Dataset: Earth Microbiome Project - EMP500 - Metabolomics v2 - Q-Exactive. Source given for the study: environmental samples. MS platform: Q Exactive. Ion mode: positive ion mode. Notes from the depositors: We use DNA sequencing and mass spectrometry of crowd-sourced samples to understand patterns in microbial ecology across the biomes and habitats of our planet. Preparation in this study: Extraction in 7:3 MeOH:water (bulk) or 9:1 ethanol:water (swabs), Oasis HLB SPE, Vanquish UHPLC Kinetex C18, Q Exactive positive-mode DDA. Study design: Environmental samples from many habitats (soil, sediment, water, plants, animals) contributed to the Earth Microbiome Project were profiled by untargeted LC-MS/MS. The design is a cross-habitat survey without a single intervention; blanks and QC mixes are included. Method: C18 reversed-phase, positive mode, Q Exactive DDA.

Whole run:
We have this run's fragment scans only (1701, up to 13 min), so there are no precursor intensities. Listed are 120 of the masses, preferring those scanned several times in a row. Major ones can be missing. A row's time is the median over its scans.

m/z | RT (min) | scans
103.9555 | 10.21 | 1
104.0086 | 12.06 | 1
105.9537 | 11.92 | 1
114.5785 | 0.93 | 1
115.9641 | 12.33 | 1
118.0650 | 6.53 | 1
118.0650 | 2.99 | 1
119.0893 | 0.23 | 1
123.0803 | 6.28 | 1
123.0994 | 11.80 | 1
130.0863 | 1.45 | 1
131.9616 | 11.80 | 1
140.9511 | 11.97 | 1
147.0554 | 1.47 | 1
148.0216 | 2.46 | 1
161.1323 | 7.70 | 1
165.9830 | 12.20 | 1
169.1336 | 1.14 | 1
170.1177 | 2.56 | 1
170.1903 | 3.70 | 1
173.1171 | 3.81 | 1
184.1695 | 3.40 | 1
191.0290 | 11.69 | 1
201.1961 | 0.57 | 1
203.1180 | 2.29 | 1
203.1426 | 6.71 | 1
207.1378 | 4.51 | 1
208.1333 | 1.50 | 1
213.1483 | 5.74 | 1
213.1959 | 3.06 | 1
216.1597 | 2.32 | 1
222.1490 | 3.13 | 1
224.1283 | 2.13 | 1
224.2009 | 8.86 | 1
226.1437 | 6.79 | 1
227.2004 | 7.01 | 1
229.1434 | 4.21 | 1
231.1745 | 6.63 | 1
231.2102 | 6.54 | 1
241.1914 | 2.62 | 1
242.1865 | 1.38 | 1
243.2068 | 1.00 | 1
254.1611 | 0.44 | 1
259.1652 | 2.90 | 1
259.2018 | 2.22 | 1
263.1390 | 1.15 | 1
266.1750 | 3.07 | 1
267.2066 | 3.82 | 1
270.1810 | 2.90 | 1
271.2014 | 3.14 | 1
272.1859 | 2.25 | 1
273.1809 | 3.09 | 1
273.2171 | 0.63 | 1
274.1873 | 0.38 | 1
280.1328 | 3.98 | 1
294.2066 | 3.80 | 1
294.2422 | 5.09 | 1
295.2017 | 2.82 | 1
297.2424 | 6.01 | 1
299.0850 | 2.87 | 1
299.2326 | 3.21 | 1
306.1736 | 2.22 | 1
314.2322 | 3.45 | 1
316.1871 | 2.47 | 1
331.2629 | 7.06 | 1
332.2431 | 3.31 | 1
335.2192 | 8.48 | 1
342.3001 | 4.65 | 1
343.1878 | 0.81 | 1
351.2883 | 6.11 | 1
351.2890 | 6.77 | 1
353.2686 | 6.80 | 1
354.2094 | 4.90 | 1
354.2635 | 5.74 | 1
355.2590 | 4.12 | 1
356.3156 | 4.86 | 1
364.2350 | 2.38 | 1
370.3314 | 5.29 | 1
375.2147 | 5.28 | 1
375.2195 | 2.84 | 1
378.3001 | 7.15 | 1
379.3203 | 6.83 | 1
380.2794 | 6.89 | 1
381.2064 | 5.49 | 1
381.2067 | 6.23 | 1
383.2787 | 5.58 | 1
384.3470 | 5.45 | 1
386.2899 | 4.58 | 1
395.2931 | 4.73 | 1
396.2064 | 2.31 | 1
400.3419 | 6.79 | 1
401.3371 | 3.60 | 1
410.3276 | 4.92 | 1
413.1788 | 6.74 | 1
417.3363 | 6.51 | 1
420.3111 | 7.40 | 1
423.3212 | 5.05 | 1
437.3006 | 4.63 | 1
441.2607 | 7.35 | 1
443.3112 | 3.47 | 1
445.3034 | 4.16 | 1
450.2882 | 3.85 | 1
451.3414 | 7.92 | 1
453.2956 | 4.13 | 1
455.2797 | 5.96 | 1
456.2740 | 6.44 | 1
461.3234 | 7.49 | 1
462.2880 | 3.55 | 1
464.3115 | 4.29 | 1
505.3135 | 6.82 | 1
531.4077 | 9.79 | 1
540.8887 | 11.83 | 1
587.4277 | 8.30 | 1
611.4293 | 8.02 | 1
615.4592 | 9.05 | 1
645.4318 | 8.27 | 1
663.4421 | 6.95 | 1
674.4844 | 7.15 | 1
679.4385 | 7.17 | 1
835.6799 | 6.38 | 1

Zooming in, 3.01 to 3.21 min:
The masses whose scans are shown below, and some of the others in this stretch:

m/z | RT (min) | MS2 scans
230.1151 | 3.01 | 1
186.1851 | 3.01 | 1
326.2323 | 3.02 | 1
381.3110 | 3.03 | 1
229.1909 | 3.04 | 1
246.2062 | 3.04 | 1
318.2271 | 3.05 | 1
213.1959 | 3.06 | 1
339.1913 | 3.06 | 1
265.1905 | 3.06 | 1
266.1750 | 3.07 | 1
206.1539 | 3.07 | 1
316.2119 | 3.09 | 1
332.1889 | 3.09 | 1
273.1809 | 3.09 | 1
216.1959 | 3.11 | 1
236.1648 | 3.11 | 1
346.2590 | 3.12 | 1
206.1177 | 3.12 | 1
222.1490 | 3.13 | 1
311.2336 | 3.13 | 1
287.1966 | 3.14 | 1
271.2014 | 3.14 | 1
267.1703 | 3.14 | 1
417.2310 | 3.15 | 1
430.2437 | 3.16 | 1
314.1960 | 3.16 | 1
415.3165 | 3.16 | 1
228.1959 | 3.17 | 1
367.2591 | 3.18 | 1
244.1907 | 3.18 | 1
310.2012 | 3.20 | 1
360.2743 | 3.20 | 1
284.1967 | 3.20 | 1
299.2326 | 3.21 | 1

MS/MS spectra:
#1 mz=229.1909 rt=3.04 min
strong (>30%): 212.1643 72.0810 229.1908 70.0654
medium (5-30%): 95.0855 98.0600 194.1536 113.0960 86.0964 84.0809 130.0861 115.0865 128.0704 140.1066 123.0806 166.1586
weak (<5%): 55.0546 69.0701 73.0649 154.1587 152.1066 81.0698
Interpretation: Likely formula C12H24N2O2 ([M+H]+, ion C12H25N2O2+). Estimated probability 0.89.
Fragment ions: 55.0546: C4H7+ | 69.0701: C5H9+ | 70.0654: C4H8N+ | 72.0810: C4H10N+ | 73.0649: C4H9O+ | 84.0809: C5H10N+ | 86.0964: C5H12N+ | 95.0855: C7H11+ | 98.0600: C5H8NO+ | 113.0960: C7H13O+ | 115.0865: C5H11N2O+ | 123.0806: C8H11O+ | 128.0704: C6H10NO2+ | 130.0861: C6H12NO2+ (C6H13N lost) | 140.1066: C8H14NO+ (C4H11NO lost) | 154.1587: C10H20N+ (C2H5NO2 lost) | 166.1586: C11H20N+ (CH5NO2 lost) | 194.1536: C12H20NO+ (H2O + NH3 lost) | 212.1643: C12H22NO2+ (NH3 lost) | 229.1908: C12H25N2O2+ precursor

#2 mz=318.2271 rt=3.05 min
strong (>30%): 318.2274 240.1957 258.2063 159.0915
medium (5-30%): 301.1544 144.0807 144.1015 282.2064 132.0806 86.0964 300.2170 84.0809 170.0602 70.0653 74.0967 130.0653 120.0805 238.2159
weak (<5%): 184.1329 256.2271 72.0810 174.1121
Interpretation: Ion formula probably C16H32NO5+. Estimated probability 0.80.
Fragment ions: 70.0653: C4H8N+ | 72.0810: C4H10N+ | 74.0967: C4H12N+ | 84.0809: C5H10N+ | 86.0964: C5H12N+ | 120.0805: C8H10N+ | 130.0653: C9H8N+ | 132.0806: C9H10N+ | 144.0807: C10H10N+ | 144.1015: C7H14NO2+ | 174.1121: C8H16NO3+ | 184.1329: C10H18NO2+ | 238.2159: C15H28NO+ (CH4O4 lost) | 240.1957: C14H26NO2+ (C2H6O3 lost) | 256.2271: C15H30NO2+ (CH2O3 lost) | 258.2063: C14H28NO3+ (C2H4O2 lost) | 282.2064: C16H28NO3+ (2 H2O lost) | 300.2170: C16H30NO4+ (H2O lost) | 318.2274: C16H32NO5+ precursor

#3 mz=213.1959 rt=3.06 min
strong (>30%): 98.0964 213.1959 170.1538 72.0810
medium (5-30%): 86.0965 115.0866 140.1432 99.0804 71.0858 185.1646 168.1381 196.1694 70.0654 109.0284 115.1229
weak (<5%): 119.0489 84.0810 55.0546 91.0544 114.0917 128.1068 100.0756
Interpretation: Likely formula C12H24N2O ([M+H]+, ion C12H25N2O+). Estimated probability 0.83.
Fragment ions: 70.0654: C4H8N+ | 71.0858: C5H11+ | 72.0810: C4H10N+ | 84.0810: C5H10N+ | 86.0965: C5H12N+ | 98.0964: C6H12N+ | 99.0804: C6H11O+ | 115.0866: C5H11N2O+ (C7H14 lost) | 115.1229: C6H15N2+ (C6H10O lost) | 140.1432: C9H18N+ (C3H7NO lost) | 168.1381: C10H18NO+ (C2H7N lost) | 170.1538: C10H20NO+ (C2H5N lost) | 185.1646: C10H21N2O+ (C2H4 lost) | 196.1694: C12H22NO+ (NH3 lost) | 213.1959: C12H25N2O+ precursor

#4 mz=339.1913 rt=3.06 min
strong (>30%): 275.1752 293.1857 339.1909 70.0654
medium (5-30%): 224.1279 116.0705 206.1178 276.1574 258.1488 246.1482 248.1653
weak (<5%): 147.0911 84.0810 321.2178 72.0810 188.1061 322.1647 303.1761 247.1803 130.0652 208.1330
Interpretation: Likely formula C17H26N2O5 ([M+H]+, ion C17H27N2O5+). Estimated probability 0.82.
Fragment ions: 70.0654: C4H8N+ | 84.0810: C5H10N+ | 116.0705: C5H10NO2+ | 147.0911: C9H11N2+ | 206.1178: C12H16NO2+ | 224.1279: C12H18NO3+ | 246.1482: C15H20NO2+ (C2H7NO3 lost) | 248.1653: C15H22NO2+ (C2H5NO3 lost) | 258.1488: C16H20NO2+ | 275.1752: C16H23N2O2+ (CH2O2 + H2O lost) | 293.1857: C16H25N2O3+ (CH2O2 lost) | 339.1909: C17H27N2O5+ precursor

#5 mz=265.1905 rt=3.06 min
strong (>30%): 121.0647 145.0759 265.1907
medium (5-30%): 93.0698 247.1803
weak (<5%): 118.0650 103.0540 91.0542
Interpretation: Composition C15H25N2O2+; not identified further. Estimated probability 0.99.
Fragment ions: 93.0698: C7H9+ | 118.0650: C8H8N+ | 121.0647: C8H9O+ | 145.0759: C9H9N2+ | 247.1803: C15H23N2O+ (H2O lost) | 265.1907: C15H25N2O2+ precursor

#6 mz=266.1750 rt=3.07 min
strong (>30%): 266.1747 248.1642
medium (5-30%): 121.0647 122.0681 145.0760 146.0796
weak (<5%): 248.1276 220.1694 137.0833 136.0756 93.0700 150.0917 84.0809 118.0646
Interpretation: Likely formula C15H23NO3 ([M+H]+, ion C15H24NO3+). Estimated probability 0.93.
Possible structures for C15H23NO3 [M+H]+ (probability): 33% Etilefrine pivalate, CCNCC(O)c1cccc(OC(=O)C(C)(C)C)c1 | 67% other
Fragment ions: 121.0647: C8H9O+ | 136.0756: C8H10NO+ | 220.1694: C14H22NO+ (CH2O2 lost) | 248.1642: C15H22NO2+ (H2O lost) | 266.1747: C15H24NO3+ precursor

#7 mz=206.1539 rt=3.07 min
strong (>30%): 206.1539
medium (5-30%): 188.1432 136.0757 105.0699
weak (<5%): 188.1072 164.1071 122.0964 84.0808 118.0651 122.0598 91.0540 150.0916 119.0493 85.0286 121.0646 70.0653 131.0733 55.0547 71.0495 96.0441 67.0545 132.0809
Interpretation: Likely formula C13H19NO ([M+H]+, ion C13H20NO+). Estimated probability 0.95.
Possible structures for C13H19NO [M+H]+ (probability): 22% CC(=O)CC(C)NCCc1ccccc1 | 5% CCC=CCCCNc1ccc(O)cc1 | 73% other
Fragment ions: 84.0808: C5H10N+ | 91.0540: C7H7+ | 105.0699: C8H9+ | 118.0651: C8H8N+ (C5H12O lost) | 119.0493: C8H7O+ (C5H13N lost) | 121.0646: C8H9O+ (C5H11N lost) | 122.0598: C7H8NO+ (C6H12 lost) | 122.0964: C8H12N+ (C5H8O lost) | 136.0757: C8H10NO+ (C5H10 lost) | 150.0916: C9H12NO+ (C4H8 lost) | 164.1071: C10H14NO+ (C3H6 lost) | 188.1432: C13H18N+ (H2O lost) | 206.1539: C13H20NO+ precursor

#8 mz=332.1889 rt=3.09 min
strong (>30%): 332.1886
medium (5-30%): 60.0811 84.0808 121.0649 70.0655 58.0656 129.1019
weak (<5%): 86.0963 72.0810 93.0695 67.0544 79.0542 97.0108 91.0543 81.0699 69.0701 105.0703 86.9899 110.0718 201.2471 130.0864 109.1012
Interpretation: Formula candidates: C16H30NO4S+, score 0.74. If right, neutral C16H29NO4S, [M+H]+. Assuming C16H30NO4S+: fragment formulas: 130.0864 C6H12NO2+, 121.0649 C8H9O+, 109.1012 C8H13+, 105.0703 C8H9+, 97.0108 C5H5S+, 93.0695 C7H9+, 91.0543 C7H7+, 86.9899 C3H3OS+, 86.0963 C5H12N+, 84.0808 C5H10N+, 81.0699 C6H9+, 79.0542 C6H7+, 72.0810 C4H10N+, 70.0655 C4H8N+, 69.0701 C5H9+, 67.0544 C5H7+, 60.0811 C3H10N+, 58.0656 C3H8N+. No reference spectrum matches.

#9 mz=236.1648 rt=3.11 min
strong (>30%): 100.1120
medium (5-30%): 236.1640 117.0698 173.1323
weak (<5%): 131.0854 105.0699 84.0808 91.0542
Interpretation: Ion formula probably C14H22NO2+. Estimated probability 0.89.
Fragment ions: 100.1120: C6H14N+ | 117.0698: C9H9+ | 131.0854: C10H11+ | 173.1323: C13H17+ (CH5NO2 lost) | 236.1640: C14H22NO2+ precursor

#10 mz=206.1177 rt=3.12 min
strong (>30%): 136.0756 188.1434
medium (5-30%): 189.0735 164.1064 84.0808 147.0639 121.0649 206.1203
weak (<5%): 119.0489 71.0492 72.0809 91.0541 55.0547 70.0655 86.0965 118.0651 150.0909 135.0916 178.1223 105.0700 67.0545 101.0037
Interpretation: Composition C12H16NO2+; not identified further. Estimated probability 0.92.
Possible structures for C12H15NO2 [M+H]+ (probability): 13% CCCC(=O)NC=Cc1ccc(O)cc1 (in silico) | 9% N-[2-(4-hydroxyphenyl)ethenyl]-2-methylpropanamide, CC(C)C(=O)NC=Cc1ccc(O)cc1 | 78% other
Fragment ions: 55.0547: C4H7+ | 70.0655: C4H8N+ | 71.0492: C4H7O+ | 72.0809: C4H10N+ | 84.0808: C5H10N+ | 91.0541: C7H7+ | 119.0489: C8H7O+ (C4H9NO lost) | 121.0649: C8H9O+ (C4H7NO lost) | 136.0756: C8H10NO+ (C4H6O lost) | 164.1064: C10H14NO+ (C2H2O lost)

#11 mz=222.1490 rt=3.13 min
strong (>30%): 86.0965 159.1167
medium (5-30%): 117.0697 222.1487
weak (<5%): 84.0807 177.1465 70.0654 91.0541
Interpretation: Composition C13H20NO2+; not identified further. Estimated probability 0.99.
Fragment ions: 86.0965: C5H12N+ | 117.0697: C9H9+ | 159.1167: C12H15+ (CH5NO2 lost) | 222.1487: C13H20NO2+ precursor

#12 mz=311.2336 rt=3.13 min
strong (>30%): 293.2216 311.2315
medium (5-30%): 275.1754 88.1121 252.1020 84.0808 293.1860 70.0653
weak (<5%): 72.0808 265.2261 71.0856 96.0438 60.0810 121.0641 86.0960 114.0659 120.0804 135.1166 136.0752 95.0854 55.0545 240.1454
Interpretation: Ion formula probably C17H31N2O3+. Estimated probability 0.57.
Fragment ions: 70.0653: C4H8N+ | 72.0808: C4H10N+ | 84.0808: C5H10N+ | 88.1121: C5H14N+ | 293.2216: C17H29N2O2+ (H2O lost) | 311.2315: C17H31N2O3+ precursor

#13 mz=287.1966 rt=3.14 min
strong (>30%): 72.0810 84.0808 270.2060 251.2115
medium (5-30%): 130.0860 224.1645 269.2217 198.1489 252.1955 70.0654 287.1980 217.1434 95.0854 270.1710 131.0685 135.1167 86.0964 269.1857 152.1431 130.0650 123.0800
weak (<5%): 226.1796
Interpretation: Likely formula C14H26N2O4 ([M+H]+, ion C14H27N2O4+). Estimated probability 0.77.
Fragment ions: 70.0654: C4H8N+ | 72.0810: C4H10N+ | 84.0808: C5H10N+ | 86.0964: C5H12N+ | 95.0854: C7H11+ | 123.0800: C8H11O+ | 130.0650: C9H8N+ | 130.0860: C6H12NO2+ | 135.1167: C10H15+ | 152.1431: C10H18N+ | 198.1489: C11H20NO2+ (C3H7NO2 lost) | 217.1434: C11H21O4+ (C3H6N2 lost) | 224.1645: C13H22NO2+ (CH5NO2 lost) | 226.1796: C13H24NO2+ (CH3NO2 lost) | 269.1857: C14H25N2O3+ (H2O lost) | 287.1980: C14H27N2O4+ precursor

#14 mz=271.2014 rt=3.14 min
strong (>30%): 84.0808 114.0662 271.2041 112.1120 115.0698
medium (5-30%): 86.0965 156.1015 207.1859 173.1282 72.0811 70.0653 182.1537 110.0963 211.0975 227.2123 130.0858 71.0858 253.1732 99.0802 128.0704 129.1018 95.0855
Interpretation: Neutral losses: CO2 to 227.2123, CH2O2 + H2O to 207.1859. Low-mass fragments fit 173.1282 C8H17N2O2+, 156.1015 C8H14NO2+, 130.0858 C6H12NO2+, 129.1018 C6H13N2O+, 128.0704 C6H10NO2+, 112.1120 C7H14N+, 110.0963 C7H12N+, 99.0802 C6H11O+, 95.0855 C7H11+, 86.0965 C5H12N+, 84.0808 C5H10N+, 72.0811 C4H10N+, 71.0858 C5H11+, 70.0653 C4H8N+. No confident formula. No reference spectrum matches.

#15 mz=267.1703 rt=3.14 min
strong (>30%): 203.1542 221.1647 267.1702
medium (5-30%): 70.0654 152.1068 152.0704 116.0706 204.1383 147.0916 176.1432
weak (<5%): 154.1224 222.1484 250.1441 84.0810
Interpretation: Composition C14H23N2O3+; not identified further. Estimated probability 0.97.
Fragment ions: 70.0654: C4H8N+ | 116.0706: C5H10NO2+ | 147.0916: C9H11N2+ | 152.0704: C8H10NO2+ | 152.1068: C9H14NO+ | 176.1432: C12H18N+ (C2H5NO3 lost) | 203.1542: C13H19N2+ (CH2O2 + H2O lost) | 204.1383: C13H18NO+ (CH5NO2 lost) | 221.1647: C13H21N2O+ (CH2O2 lost) | 267.1702: C14H23N2O3+ precursor

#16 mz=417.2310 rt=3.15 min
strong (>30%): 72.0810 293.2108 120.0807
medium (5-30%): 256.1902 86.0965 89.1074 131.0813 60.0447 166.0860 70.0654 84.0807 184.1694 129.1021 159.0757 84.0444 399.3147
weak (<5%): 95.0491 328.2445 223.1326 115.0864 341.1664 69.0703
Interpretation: Low-mass fragments fit 131.0813 C5H11N2O2+, 129.1021 C6H13N2O+, 120.0807 C8H10N+, 89.1074 C4H13N2+, 86.0965 C5H12N+, 84.0807 C5H10N+, 84.0444 C4H6NO+, 72.0810 C4H10N+, 70.0654 C4H8N+, 60.0447 C2H6NO+. No confident formula. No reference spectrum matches.

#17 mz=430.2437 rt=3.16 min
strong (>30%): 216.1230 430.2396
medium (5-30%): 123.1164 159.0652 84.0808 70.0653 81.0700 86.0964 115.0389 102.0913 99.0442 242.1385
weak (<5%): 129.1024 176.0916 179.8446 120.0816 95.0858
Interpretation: Likely COC(=O)CCC(=O)OCCN1C(C)(C)CC(OC(=O)CCC(=O)OC)CC1(C)C (C21H35NO8, [M+H]+). Estimated probability 0.76. Likely class: Carboxylic acids and derivatives.
Possible structures for C21H35NO8 [M+H]+ (probability): 76% COC(=O)CCC(=O)OCCN1C(C)(C)CC(OC(=O)CCC(=O)OC)CC1(C)C | 24% other
Fragment ions: 70.0653: C4H8N+ | 81.0700: C6H9+ | 84.0808: C5H10N+ tetrahydropyridinium (piperidine type) | 86.0964: C5H12N+ | 99.0442: C5H7O2+ | 102.0913: C5H12NO+ | 115.0389: C5H7O3+ | 123.1164: C9H15+ | 159.0652: C7H11O4+ | 216.1230: C10H18NO4+ | 242.1385: C12H20NO4+ | 430.2396: C21H36NO8+ precursor

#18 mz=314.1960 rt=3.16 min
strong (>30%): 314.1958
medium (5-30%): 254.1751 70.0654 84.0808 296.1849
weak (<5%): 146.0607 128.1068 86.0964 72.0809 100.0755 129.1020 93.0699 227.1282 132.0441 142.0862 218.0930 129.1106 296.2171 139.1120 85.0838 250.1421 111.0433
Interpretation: Composition C16H28NO5+; not identified further. Estimated probability 0.99.
Fragment ions: 70.0654: C4H8N+ | 72.0809: C4H10N+ | 84.0808: C5H10N+ | 86.0964: C5H12N+ | 93.0699: C7H9+ | 100.0755: C5H10NO+ | 111.0433: C6H7O2+ | 128.1068: C7H14NO+ | 132.0441: C8H6NO+ | 139.1120: C9H15O+ | 142.0862: C7H12NO2+ | 146.0607: C9H8NO+ | 227.1282: C12H19O4+ (C4H9NO lost) | 254.1751: C14H24NO3+ (C2H4O2 lost) | 296.1849: C16H26NO4+ (H2O lost) | 314.1958: C16H28NO5+ precursor

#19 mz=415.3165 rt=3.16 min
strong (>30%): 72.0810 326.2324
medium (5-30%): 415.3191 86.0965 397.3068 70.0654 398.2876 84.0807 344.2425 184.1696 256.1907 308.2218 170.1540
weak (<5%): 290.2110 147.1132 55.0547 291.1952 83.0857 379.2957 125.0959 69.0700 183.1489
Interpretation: Likely formula C22H42N2O5 ([M+H]+, ion C22H43N2O5+). Estimated probability 0.87.
Fragment ions: 70.0654: C4H8N+ | 72.0810: C4H10N+ | 84.0807: C5H10N+ | 86.0965: C5H12N+ | 170.1540: C10H20NO+ | 184.1696: C11H22NO+ | 256.1907: C14H26NO3+ | 326.2324: C18H32NO4+ (C4H11NO lost) | 344.2425: C18H34NO5+ (C4H9N lost) | 397.3068: C22H41N2O4+ (H2O lost) | 415.3191: C22H43N2O5+ precursor

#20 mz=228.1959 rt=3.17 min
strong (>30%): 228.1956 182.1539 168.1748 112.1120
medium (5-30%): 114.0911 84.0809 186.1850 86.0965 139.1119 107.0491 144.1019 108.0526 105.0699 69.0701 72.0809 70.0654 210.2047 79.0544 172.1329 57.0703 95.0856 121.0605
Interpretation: Likely formula C13H25NO2 ([M+H]+, ion C13H26NO2+). Estimated probability 0.82.
Fragment ions: 57.0703: C4H9+ | 69.0701: C5H9+ | 70.0654: C4H8N+ | 72.0809: C4H10N+ | 79.0544: C6H7+ | 84.0809: C5H10N+ | 86.0965: C5H12N+ | 95.0856: C7H11+ | 105.0699: C8H9+ | 107.0491: C7H7O+ | 112.1120: C7H14N+ | 114.0911: C6H12NO+ | 139.1119: C9H15O+ (C4H11NO lost) | 144.1019: C7H14NO2+ (C6H12 lost) | 168.1748: C11H22N+ (C2H4O2 lost) | 172.1329: C9H18NO2+ (C4H8 lost) | 182.1539: C11H20NO+ (C2H6O lost) | 186.1850: C11H24NO+ (C2H2O lost) | 228.1956: C13H26NO2+ precursor

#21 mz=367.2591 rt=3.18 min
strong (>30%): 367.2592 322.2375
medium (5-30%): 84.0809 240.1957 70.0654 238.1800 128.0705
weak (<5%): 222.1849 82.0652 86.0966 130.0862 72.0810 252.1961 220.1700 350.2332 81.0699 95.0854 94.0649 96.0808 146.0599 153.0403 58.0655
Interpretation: Composition C20H35N2O4+; not identified further. Estimated probability 0.91.
Fragment ions: 70.0654: C4H8N+ | 72.0810: C4H10N+ | 81.0699: C6H9+ | 82.0652: C5H8N+ | 84.0809: C5H10N+ | 86.0966: C5H12N+ | 94.0649: C6H8N+ | 95.0854: C7H11+ | 96.0808: C6H10N+ | 128.0705: C6H10NO2+ | 130.0862: C6H12NO2+ | 220.1700: C14H22NO+ | 222.1849: C14H24NO+ | 238.1800: C14H24NO2+ | 240.1957: C14H26NO2+ | 252.1961: C15H26NO2+ | 322.2375: C19H32NO3+ (CH3NO lost) | 350.2332: C20H32NO4+ (NH3 lost) | 367.2592: C20H35N2O4+ precursor

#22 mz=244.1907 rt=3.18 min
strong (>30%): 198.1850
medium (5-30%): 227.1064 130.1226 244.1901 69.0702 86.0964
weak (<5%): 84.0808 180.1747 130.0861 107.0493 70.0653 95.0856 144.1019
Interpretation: Likely formula C13H25NO3 ([M+H]+, ion C13H26NO3+). Estimated probability 0.96. Likely class: Carboxylic acids and derivatives.
Fragment ions: 69.0702: C5H9+ | 84.0808: C5H10N+ | 86.0964: C5H12N+ | 130.1226: C7H16NO+ | 180.1747: C12H22N+ (CH2O2 + H2O lost) | 198.1850: C12H24NO+ (CH2O2 lost) | 244.1901: C13H26NO3+ precursor

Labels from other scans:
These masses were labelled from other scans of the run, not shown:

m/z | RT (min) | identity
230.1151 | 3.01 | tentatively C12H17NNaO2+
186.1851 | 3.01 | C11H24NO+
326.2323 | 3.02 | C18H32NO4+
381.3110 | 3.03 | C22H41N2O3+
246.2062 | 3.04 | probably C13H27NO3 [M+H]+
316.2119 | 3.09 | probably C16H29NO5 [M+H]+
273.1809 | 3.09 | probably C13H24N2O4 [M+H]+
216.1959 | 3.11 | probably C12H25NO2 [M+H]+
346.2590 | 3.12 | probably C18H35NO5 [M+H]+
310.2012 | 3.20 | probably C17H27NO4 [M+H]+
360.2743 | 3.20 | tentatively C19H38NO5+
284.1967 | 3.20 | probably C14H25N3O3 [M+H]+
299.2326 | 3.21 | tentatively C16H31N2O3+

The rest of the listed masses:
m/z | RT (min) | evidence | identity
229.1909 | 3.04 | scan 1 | probably C12H24N2O2 [M+H]+
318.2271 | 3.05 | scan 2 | tentatively C16H32NO5+
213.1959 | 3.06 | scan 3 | probably C12H24N2O [M+H]+
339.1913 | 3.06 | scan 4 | probably C17H26N2O5 [M+H]+
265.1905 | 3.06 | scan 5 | C15H25N2O2+
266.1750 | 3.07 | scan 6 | probably C15H23NO3 [M+H]+
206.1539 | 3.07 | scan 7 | probably C13H19NO [M+H]+
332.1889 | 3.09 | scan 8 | unlabelled
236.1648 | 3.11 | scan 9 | tentatively C14H22NO2+
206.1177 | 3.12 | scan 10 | C12H16NO2+
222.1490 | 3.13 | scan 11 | C13H20NO2+
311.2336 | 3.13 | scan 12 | tentatively C17H31N2O3+
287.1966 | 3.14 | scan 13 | probably C14H26N2O4 [M+H]+
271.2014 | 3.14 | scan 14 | unlabelled
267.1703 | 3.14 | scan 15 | C14H23N2O3+
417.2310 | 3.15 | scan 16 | unlabelled
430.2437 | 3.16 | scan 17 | likely COC(=O)CCC(=O)OCCN1C(C)(C)CC(OC(=O)CCC(=O)OC)CC1(C)C, C21H35NO8 [M+H]+, usually a lab contaminant
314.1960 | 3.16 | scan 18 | C16H28NO5+
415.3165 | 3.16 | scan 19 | probably C22H42N2O5 [M+H]+
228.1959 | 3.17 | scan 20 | probably C13H25NO2 [M+H]+
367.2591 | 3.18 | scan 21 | C20H35N2O4+
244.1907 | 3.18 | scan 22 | probably C13H25NO3 [M+H]+